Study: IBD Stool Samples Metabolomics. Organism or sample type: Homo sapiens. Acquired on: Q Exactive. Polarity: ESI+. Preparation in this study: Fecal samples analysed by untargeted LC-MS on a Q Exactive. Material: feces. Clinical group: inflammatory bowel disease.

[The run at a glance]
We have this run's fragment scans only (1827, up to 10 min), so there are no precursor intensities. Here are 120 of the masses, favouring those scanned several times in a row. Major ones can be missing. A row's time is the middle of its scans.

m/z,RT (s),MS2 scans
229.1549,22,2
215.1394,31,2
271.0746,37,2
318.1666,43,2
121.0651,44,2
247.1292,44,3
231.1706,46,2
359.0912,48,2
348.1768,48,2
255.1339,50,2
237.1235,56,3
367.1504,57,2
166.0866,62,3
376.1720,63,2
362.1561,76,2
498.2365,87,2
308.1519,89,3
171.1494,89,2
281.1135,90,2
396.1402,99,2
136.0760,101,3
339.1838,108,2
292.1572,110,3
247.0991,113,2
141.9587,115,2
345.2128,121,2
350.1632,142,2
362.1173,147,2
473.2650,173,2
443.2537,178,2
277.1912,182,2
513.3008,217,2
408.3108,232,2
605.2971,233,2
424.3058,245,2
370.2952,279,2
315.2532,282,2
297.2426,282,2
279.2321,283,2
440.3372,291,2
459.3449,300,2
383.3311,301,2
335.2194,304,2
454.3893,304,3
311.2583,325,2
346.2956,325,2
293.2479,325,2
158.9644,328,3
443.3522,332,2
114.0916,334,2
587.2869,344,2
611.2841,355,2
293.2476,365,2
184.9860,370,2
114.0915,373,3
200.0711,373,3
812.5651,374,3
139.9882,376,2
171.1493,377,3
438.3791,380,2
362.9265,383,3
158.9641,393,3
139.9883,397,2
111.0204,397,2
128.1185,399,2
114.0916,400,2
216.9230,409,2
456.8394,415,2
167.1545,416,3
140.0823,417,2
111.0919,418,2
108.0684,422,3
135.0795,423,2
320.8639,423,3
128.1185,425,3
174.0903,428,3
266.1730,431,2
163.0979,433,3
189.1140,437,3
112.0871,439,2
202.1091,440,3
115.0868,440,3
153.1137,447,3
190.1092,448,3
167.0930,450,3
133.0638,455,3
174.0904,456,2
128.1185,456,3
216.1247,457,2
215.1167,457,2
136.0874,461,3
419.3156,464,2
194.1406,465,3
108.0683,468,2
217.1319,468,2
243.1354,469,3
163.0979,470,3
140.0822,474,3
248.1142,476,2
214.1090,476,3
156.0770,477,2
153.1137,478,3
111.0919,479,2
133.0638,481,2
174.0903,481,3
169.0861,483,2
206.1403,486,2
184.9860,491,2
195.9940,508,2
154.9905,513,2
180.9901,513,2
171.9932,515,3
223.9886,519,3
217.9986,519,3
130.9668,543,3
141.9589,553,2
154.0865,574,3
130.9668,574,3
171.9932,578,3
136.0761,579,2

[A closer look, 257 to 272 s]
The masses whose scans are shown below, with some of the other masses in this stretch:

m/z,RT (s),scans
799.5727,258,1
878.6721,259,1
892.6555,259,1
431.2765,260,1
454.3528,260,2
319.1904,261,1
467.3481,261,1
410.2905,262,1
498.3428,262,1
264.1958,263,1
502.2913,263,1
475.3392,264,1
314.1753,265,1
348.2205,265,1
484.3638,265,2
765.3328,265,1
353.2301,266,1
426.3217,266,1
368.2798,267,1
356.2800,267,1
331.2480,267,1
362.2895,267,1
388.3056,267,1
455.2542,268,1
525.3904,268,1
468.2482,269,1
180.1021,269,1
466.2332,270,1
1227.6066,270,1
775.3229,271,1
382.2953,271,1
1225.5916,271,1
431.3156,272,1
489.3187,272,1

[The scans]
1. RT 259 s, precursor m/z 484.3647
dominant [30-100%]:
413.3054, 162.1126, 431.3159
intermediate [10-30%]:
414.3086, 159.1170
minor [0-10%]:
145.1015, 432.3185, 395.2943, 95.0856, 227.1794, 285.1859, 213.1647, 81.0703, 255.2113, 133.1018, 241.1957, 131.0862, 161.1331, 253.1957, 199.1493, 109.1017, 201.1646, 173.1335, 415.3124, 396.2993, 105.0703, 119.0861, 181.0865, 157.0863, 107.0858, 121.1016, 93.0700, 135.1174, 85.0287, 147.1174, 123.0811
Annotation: Composition C27H50NO6+; not identified further.
Peaks:
  m/z 431.3159 C27H43O4+ (loss of 2 H2O + NH3)
  m/z 413.3054 C27H41O3+
  m/z 395.2943 C27H39O2+
  m/z 255.2113 C19H27+
  m/z 253.1957 C19H25+
  m/z 241.1957 C18H25+
  m/z 227.1794 C17H23+
  m/z 213.1647 C16H21+
  m/z 201.1646 C15H21+
  m/z 199.1493 C15H19+
  m/z 173.1335 C13H17+
  m/z 162.1126 C7H16NO3+
  m/z 161.1331 C12H17+
  m/z 159.1170 C12H15+
  m/z 145.1015 C11H13+
  m/z 133.1018 C10H13+
  m/z 131.0862 C10H11+
  m/z 109.1017 C8H13+
  m/z 95.0856 C7H11+
  m/z 81.0703 C6H9+

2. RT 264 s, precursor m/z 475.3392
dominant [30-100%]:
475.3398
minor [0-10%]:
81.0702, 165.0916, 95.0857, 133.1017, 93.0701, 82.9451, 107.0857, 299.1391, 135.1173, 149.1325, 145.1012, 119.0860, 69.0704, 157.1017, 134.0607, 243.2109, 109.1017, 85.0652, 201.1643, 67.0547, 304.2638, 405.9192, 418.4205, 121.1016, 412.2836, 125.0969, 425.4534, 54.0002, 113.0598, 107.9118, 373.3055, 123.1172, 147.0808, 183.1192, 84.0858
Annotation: Ion formula probably C27H48NaO5+. A better scan would help confirm this.
Peaks:
  m/z 475.3398 C27H48NaO5+ precursor
  m/z 243.2109 C18H27+
  m/z 201.1643 C15H21+
  m/z 165.0916 C10H13O2+
  m/z 157.1017 C12H13+
  m/z 149.1325 C11H17+
  m/z 147.0808 C10H11O+
  m/z 145.1012 C11H13+
  m/z 135.1173 C10H15+
  m/z 133.1017 C10H13+
  m/z 125.0969 C8H13O+
  m/z 123.1172 C9H15+
  m/z 121.1016 C9H13+
  m/z 119.0860 C9H11+
  m/z 113.0598 C6H9O2+
  m/z 109.1017 C8H13+
  m/z 107.0857 C8H11+
  m/z 95.0857 C7H11+
  m/z 93.0701 C7H9+
  m/z 85.0652 C5H9O+
  m/z 81.0702 C6H9+
  m/z 69.0704 C5H9+
  m/z 67.0547 C5H7+

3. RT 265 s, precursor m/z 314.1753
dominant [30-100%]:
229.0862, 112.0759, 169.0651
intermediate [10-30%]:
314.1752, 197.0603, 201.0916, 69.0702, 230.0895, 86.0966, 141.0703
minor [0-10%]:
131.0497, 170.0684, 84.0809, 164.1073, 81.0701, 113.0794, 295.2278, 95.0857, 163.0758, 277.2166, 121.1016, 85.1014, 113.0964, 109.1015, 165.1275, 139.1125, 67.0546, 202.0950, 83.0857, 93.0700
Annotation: Composition C19H24NO3+; not identified further.
Peaks:
  m/z 314.1752 C19H24NO3+ precursor
  m/z 229.0862 C14H13O3+ (loss of C5H11N)
  m/z 201.0916 C13H13O2+
  m/z 197.0603 C13H9O2+
  m/z 169.0651 C12H9O+
  m/z 164.1073 C10H14NO+
  m/z 141.0703 C11H9+
  m/z 131.0497 C9H7O+
  m/z 112.0759 C6H10NO+
  m/z 95.0857 C7H11+
  m/z 86.0966 C5H12N+
  m/z 84.0809 C5H10N+
  m/z 81.0701 C6H9+
  m/z 69.0702 C5H9+

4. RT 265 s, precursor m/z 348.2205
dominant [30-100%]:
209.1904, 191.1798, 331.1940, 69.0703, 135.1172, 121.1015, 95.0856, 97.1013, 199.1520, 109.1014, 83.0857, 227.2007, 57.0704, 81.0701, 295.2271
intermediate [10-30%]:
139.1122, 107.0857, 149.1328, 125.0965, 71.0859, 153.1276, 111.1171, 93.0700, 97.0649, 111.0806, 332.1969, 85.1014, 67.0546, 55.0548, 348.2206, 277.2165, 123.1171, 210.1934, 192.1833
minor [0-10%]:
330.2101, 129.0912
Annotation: Composition C17H34NO4S+; not identified further.
Peaks:
  m/z 348.2206 C17H34NO4S+ precursor
  m/z 331.1940 C17H31O4S+ (loss of NH3)
  m/z 330.2101 C17H32NO3S+ (loss of H2O)
  m/z 227.2007 C14H27O2+
  m/z 209.1904 C14H25O+
  m/z 199.1520 C12H23S+
  m/z 191.1798 C14H23+
  m/z 153.1276 C10H17O+
  m/z 149.1328 C11H17+
  m/z 139.1122 C9H15O+
  m/z 135.1172 C10H15+
  m/z 129.0912 C7H13O2+
  m/z 125.0965 C8H13O+
  m/z 123.1171 C9H15+
  m/z 121.1015 C9H13+
  m/z 111.1171 C8H15+
  m/z 111.0806 C7H11O+
  m/z 109.1014 C8H13+
  m/z 107.0857 C8H11+
  m/z 97.1013 C7H13+
  m/z 97.0649 C6H9O+
  m/z 95.0856 C7H11+
  m/z 93.0700 C7H9+
  m/z 85.1014 C6H13+
  m/z 83.0857 C6H11+
  m/z 81.0701 C6H9+
  m/z 71.0859 C5H11+
  m/z 69.0703 C5H9+
  m/z 67.0546 C5H7+
  m/z 57.0704 C4H9+
  m/z 55.0548 C4H7+

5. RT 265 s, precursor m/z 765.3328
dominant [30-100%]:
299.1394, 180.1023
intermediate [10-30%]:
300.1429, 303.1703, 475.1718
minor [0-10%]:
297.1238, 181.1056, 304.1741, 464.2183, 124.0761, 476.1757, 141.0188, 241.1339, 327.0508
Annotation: Likely formula C39H48N4O12 ([M+H]+, ion C39H49N4O12+).
Peaks:
  m/z 475.1718 C23H27N2O9+
  m/z 464.2183 C26H30N3O5+
  m/z 303.1703 C17H23N2O3+
  m/z 299.1394 C17H19N2O3+
  m/z 297.1238 C17H17N2O3+
  m/z 180.1023 C10H14NO2+

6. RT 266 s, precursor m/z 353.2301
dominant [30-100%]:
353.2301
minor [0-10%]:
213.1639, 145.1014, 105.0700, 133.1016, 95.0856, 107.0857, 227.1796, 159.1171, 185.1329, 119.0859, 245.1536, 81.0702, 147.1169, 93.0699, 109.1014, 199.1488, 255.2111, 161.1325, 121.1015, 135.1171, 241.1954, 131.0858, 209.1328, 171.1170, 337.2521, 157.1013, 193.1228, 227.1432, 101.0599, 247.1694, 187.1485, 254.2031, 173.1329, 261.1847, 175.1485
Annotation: Ion formula probably C18H34NaO5+. A better scan would help confirm this.
Peaks:
  m/z 353.2301 C18H34NaO5+ precursor
  m/z 261.1847 C17H25O2+
  m/z 247.1694 C16H23O2+
  m/z 227.1796 C17H23+
  m/z 213.1639 C16H21+
  m/z 199.1488 C15H19+
  m/z 193.1228 C12H17O2+
  m/z 187.1485 C14H19+
  m/z 185.1329 C14H17+
  m/z 175.1485 C13H19+
  m/z 173.1329 C13H17+
  m/z 171.1170 C13H15+
  m/z 161.1325 C12H17+
  m/z 159.1171 C12H15+
  m/z 157.1013 C12H13+
  m/z 147.1169 C11H15+
  m/z 145.1014 C11H13+
  m/z 135.1171 C10H15+
  m/z 133.1016 C10H13+
  m/z 131.0858 C10H11+
  m/z 121.1015 C9H13+
  m/z 119.0859 C9H11+
  m/z 109.1014 C8H13+
  m/z 107.0857 C8H11+
  m/z 105.0700 C8H9+
  m/z 101.0599 C5H9O2+
  m/z 95.0856 C7H11+
  m/z 93.0699 C7H9+
  m/z 81.0702 C6H9+

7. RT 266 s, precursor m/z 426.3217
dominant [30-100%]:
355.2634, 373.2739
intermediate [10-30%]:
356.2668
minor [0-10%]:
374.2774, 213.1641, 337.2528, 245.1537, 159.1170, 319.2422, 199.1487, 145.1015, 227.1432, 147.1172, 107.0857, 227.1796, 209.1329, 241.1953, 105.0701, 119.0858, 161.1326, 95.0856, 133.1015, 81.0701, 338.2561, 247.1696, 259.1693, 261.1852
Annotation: Putatively cholic acid (C24H40O5, [M+NH4]+): CC(CCC(=O)O)C1CCC2C3C(O)CC4CC(O)CCC4(C)C3CC(O)C12C.
Peaks:
  m/z 373.2739 C24H37O3+ (loss of 2 H2O + NH3)
  m/z 355.2634 C24H35O2+
  m/z 337.2528 C24H33O+
  m/z 227.1796 C17H23+
  m/z 227.1432 C16H19O+
  m/z 213.1641 C16H21+
  m/z 209.1329 C16H17+
  m/z 199.1487 C15H19+
  m/z 161.1326 C12H17+
  m/z 159.1170 C12H15+
  m/z 147.1172 C11H15+
  m/z 145.1015 C11H13+
  m/z 133.1015 C10H13+
  m/z 119.0858 C9H11+
  m/z 107.0857 C8H11+
  m/z 105.0701 C8H9+
  m/z 95.0856 C7H11+
  m/z 81.0701 C6H9+

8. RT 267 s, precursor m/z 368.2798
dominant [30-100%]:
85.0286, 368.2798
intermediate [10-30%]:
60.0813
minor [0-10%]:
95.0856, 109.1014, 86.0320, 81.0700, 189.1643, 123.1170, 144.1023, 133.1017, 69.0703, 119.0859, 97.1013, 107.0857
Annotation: acylcarnitine; CAR 14:2; C21H37NO4; [M+H]+.
Peaks:
  m/z 368.2798 C21H38NO4+ precursor
  m/z 189.1643 C14H21+
  m/z 109.1014 C8H13+
  m/z 95.0856 C7H11+
  m/z 85.0286 C4H5O2+
  m/z 81.0700 C6H9+
  m/z 60.0813 C3H10N+

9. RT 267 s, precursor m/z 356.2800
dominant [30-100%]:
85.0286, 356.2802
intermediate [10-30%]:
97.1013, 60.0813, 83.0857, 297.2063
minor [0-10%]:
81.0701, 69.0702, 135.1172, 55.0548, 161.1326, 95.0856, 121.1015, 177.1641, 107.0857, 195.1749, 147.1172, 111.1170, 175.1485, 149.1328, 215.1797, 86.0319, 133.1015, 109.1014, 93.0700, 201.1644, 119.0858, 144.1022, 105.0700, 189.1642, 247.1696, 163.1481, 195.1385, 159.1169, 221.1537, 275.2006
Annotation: CAR 13:1, C20H37NO4, [M+H]+; acylcarnitine by its class-specific fragments. The chain is known only by its carbons and double bonds.
Peaks:
  m/z 356.2802 C20H38NO4+ precursor
  m/z 297.2063 C17H29O4+ (loss of C3H9N)
  m/z 195.1749 C13H23O+
  m/z 177.1641 C13H21+
  m/z 175.1485 C13H19+
  m/z 161.1326 C12H17+
  m/z 149.1328 C11H17+
  m/z 147.1172 C11H15+
  m/z 135.1172 C10H15+
  m/z 121.1015 C9H13+
  m/z 111.1170 C8H15+
  m/z 107.0857 C8H11+
  m/z 97.1013 C7H13+
  m/z 95.0856 C7H11+
  m/z 85.0286 C4H5O2+
  m/z 83.0857 C6H11+
  m/z 81.0701 C6H9+
  m/z 69.0702 C5H9+
  m/z 60.0813 C3H10N+
  m/z 55.0548 C4H7+

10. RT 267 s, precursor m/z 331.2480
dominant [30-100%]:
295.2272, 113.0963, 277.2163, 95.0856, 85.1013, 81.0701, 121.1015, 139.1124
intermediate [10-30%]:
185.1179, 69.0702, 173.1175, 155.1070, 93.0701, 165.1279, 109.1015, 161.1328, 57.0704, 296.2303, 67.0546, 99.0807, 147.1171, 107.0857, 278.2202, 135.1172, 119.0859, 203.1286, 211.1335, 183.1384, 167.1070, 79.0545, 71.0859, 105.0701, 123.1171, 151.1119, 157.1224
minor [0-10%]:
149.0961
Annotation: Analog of FA 18:1;O2; mass difference +15.9949, +O. (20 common, 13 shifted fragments) So [M+H]+ of C18H34O5. The link is tentative.
Peaks:
  m/z 295.2272 C18H31O3+ (loss of 2 H2O)
  m/z 277.2163 C18H29O2+ (loss of 3 H2O)
  m/z 203.1286 C10H19O4+
  m/z 183.1384 C11H19O2+
  m/z 167.1070 C10H15O2+
  m/z 165.1279 C11H17O+
  m/z 161.1328 C12H17+
  m/z 151.1119 C10H15O+
  m/z 149.0961 C10H13O+
  m/z 147.1171 C11H15+
  m/z 139.1124 C9H15O+
  m/z 135.1172 C10H15+
  m/z 123.1171 C9H15+
  m/z 121.1015 C9H13+
  m/z 119.0859 C9H11+
  m/z 113.0963 C7H13O+
  m/z 109.1015 C8H13+
  m/z 107.0857 C8H11+
  m/z 99.0807 C6H11O+
  m/z 95.0856 C7H11+
  m/z 93.0701 C7H9+
  m/z 85.1013 C6H13+
  m/z 81.0701 C6H9+
  m/z 79.0545 C6H7+
  m/z 71.0859 C5H11+
  m/z 69.0702 C5H9+
  m/z 67.0546 C5H7+
  m/z 57.0704 C4H9+

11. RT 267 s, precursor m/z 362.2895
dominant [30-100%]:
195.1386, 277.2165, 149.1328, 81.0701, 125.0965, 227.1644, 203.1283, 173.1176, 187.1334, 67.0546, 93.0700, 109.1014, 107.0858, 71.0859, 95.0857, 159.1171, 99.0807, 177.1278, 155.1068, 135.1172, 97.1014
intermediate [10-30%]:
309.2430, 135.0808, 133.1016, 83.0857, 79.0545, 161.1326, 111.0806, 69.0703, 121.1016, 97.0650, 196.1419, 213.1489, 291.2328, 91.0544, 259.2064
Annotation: Likely formula C19H36O5 ([M+NH4]+, ion C19H40NO5+). Likely class: Fatty Acyls.
Peaks:
  m/z 309.2430 C19H33O3+ (loss of 2 H2O + NH3)
  m/z 291.2328 C19H31O2+
  m/z 277.2165 C18H29O2+
  m/z 259.2064 C18H27O+
  m/z 203.1283 C10H19O4+
  m/z 195.1386 C12H19O2+
  m/z 187.1334 C10H19O3+
  m/z 177.1278 C12H17O+
  m/z 173.1176 C9H17O3+
  m/z 161.1326 C12H17+
  m/z 159.1171 C12H15+
  m/z 155.1068 C9H15O2+
  m/z 149.1328 C11H17+
  m/z 135.1172 C10H15+
  m/z 135.0808 C9H11O+
  m/z 133.1016 C10H13+
  m/z 125.0965 C8H13O+
  m/z 121.1016 C9H13+
  m/z 111.0806 C7H11O+
  m/z 109.1014 C8H13+
  m/z 107.0858 C8H11+
  m/z 99.0807 C6H11O+
  m/z 97.1014 C7H13+
  m/z 97.0650 C6H9O+
  m/z 95.0857 C7H11+
  m/z 93.0700 C7H9+
  m/z 91.0544 C7H7+
  m/z 83.0857 C6H11+
  m/z 81.0701 C6H9+
  m/z 79.0545 C6H7+
  m/z 71.0859 C5H11+
  m/z 69.0703 C5H9+
  m/z 67.0546 C5H7+

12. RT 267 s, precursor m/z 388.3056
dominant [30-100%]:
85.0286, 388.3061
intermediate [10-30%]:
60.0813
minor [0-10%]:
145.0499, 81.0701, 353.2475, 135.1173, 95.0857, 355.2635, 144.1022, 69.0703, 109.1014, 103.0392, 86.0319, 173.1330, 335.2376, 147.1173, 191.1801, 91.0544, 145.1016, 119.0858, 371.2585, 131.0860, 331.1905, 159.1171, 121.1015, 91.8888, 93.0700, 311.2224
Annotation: Lipid: CAR 14:0;O (C21H41NO5, [M+H]+). Only the carbons, unsaturation and extra oxygens of the chain are known.
Peaks:
  m/z 388.3061 C21H42NO5+ precursor
  m/z 145.0499 C6H9O4+
  m/z 135.1173 C10H15+
  m/z 85.0286 C4H5O2+
  m/z 81.0701 C6H9+
  m/z 60.0813 C3H10N+

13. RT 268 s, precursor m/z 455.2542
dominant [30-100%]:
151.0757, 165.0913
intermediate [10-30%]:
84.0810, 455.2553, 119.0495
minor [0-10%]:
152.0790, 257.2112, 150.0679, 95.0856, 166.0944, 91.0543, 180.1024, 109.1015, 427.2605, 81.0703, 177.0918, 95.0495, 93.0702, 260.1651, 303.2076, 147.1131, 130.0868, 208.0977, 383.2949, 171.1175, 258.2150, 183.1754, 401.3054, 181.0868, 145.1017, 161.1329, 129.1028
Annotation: Likely formula C26H34N2O5 ([M+H]+, ion C26H35N2O5+).
Peaks:
  m/z 455.2553 C26H35N2O5+ precursor
  m/z 257.2112 C15H29O3+
  m/z 180.1024 C10H14NO2+
  m/z 165.0913 C10H13O2+
  m/z 151.0757 C9H11O2+
  m/z 119.0495 C8H7O+
  m/z 109.1015 C8H13+
  m/z 95.0856 C7H11+
  m/z 91.0543 C7H7+
  m/z 84.0810 C5H10N+

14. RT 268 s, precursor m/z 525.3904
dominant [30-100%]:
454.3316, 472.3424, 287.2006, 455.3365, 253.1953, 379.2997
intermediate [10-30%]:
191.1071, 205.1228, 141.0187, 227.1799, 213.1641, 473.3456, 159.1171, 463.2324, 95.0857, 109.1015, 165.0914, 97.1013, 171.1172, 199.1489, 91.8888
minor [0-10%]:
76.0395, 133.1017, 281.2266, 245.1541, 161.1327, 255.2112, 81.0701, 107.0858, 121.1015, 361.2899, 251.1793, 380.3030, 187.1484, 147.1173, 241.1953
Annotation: Likely formula C29H49NO6 ([M+NH4]+, ion C29H53N2O6+).
Peaks:
  m/z 472.3424 C29H46NO4+ (loss of 2 H2O + NH3)
  m/z 454.3316 C29H44NO3+
  m/z 379.2997 C27H39O+
  m/z 361.2899 C27H37+
  m/z 287.2006 C19H27O2+
  m/z 281.2266 C21H29+
  m/z 255.2112 C19H27+
  m/z 253.1953 C19H25+
  m/z 251.1793 C19H23+
  m/z 245.1541 C16H21O2+
  m/z 241.1953 C18H25+
  m/z 227.1799 C17H23+
  m/z 213.1641 C16H21+
  m/z 205.1228 C13H17O2+
  m/z 199.1489 C15H19+
  m/z 191.1071 C12H15O2+
  m/z 187.1484 C14H19+
  m/z 171.1172 C13H15+
  m/z 165.0914 C10H13O2+
  m/z 161.1327 C12H17+
  m/z 159.1171 C12H15+
  m/z 147.1173 C11H15+
  m/z 141.0187 C6H5O4+
  m/z 133.1017 C10H13+
  m/z 121.1015 C9H13+
  m/z 109.1015 C8H13+
  m/z 107.0858 C8H11+
  m/z 97.1013 C7H13+
  m/z 95.0857 C7H11+
  m/z 81.0701 C6H9+
  m/z 76.0395 C2H6NO2+
Candidates for C29H49NO6 [M+NH4]+, with the chance of each:
  0.13 CC(CCCC(C)C1CCC2C3C(O)CC4CC(O)CCC4(C)C3CC(O)C12C)C(=O)NCC(=O)O (in silico)
  0.87 not listed

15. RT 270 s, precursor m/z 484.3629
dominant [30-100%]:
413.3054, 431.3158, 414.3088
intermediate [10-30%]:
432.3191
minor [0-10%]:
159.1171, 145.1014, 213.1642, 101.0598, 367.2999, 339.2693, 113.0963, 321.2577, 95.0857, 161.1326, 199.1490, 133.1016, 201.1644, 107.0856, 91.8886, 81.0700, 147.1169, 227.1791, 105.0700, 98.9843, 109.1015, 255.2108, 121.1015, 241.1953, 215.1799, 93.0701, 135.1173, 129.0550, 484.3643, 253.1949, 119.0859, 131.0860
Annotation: Likely formula C27H46O6 ([M+NH4]+, ion C27H50NO6+).
Peaks:
  m/z 484.3643 C27H50NO6+ precursor
  m/z 431.3158 C27H43O4+ (loss of 2 H2O + NH3)
  m/z 413.3054 C27H41O3+
  m/z 367.2999 C26H39O+
  m/z 339.2693 C24H35O+
  m/z 321.2577 C24H33+
  m/z 227.1791 C17H23+
  m/z 213.1642 C16H21+
  m/z 201.1644 C15H21+
  m/z 199.1490 C15H19+
  m/z 161.1326 C12H17+
  m/z 159.1171 C12H15+
  m/z 147.1169 C11H15+
  m/z 145.1014 C11H13+
  m/z 133.1016 C10H13+
  m/z 113.0963 C7H13O+
  m/z 107.0856 C8H11+
  m/z 105.0700 C8H9+
  m/z 101.0598 C5H9O2+
  m/z 95.0857 C7H11+
  m/z 81.0700 C6H9+
Candidates for C27H46O6 [M+NH4]+, with the chance of each:
  0.13 CC(CCC(O)C(C)C(=O)O)C1CCC2C3C(O)CC4CC(O)CCC4(C)C3CC(O)C12C
  0.11 CC(CCCC(C)(O)C(=O)O)C1CCC2C3C(O)CC4CC(O)CCC4(C)C3CC(O)C12C
  0.03 CC(CCC(O)C(C)C(=O)O)C1C(O)CC2C3C(O)CC4CC(O)CCC4(C)C3CCC21C
  0.73 not listed

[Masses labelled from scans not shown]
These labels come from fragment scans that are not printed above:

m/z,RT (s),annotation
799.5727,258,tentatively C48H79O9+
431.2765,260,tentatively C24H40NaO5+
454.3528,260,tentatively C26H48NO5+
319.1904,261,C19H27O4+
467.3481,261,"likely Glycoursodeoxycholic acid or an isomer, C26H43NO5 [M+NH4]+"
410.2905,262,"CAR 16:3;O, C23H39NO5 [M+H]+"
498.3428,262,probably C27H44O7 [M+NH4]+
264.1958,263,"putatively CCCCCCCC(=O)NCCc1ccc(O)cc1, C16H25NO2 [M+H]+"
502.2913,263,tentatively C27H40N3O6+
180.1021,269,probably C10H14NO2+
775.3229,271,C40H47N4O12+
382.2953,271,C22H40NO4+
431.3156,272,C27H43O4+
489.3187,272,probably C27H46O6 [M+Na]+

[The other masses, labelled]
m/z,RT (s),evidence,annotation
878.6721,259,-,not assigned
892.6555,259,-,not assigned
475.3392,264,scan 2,tentatively C27H48NaO5+
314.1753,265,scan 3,C19H24NO3+
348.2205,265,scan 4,C17H34NO4S+
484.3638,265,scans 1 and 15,probably C27H46O6 [M+NH4]+
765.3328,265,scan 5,probably C39H48N4O12 [M+H]+
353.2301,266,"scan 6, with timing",probably [M+Na]+ of the molecule that gives 331.2480 (C18H34O5)
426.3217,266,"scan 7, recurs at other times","putatively cholic acid, C24H40O5 [M+NH4]+ (perhaps background, or a peak's tail)"
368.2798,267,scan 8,"CAR 14:2, C21H37NO4 [M+H]+"
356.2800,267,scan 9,"CAR 13:1, C20H37NO4 [M+H]+"
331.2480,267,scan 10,probably C18H34O5 [M+H]+
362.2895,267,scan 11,probably C19H36O5 [M+NH4]+
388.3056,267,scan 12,"CAR 14:0;O, C21H41NO5 [M+H]+"
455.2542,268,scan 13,probably C26H34N2O5 [M+H]+
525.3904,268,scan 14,probably C29H49NO6 [M+NH4]+
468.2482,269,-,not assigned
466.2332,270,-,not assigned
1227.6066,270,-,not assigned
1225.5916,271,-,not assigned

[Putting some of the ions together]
- At 267 s, 2 masses probably come from one molecule, C18H34O5: 331.2480 [M+H]+ and 353.2301 [M+Na]+.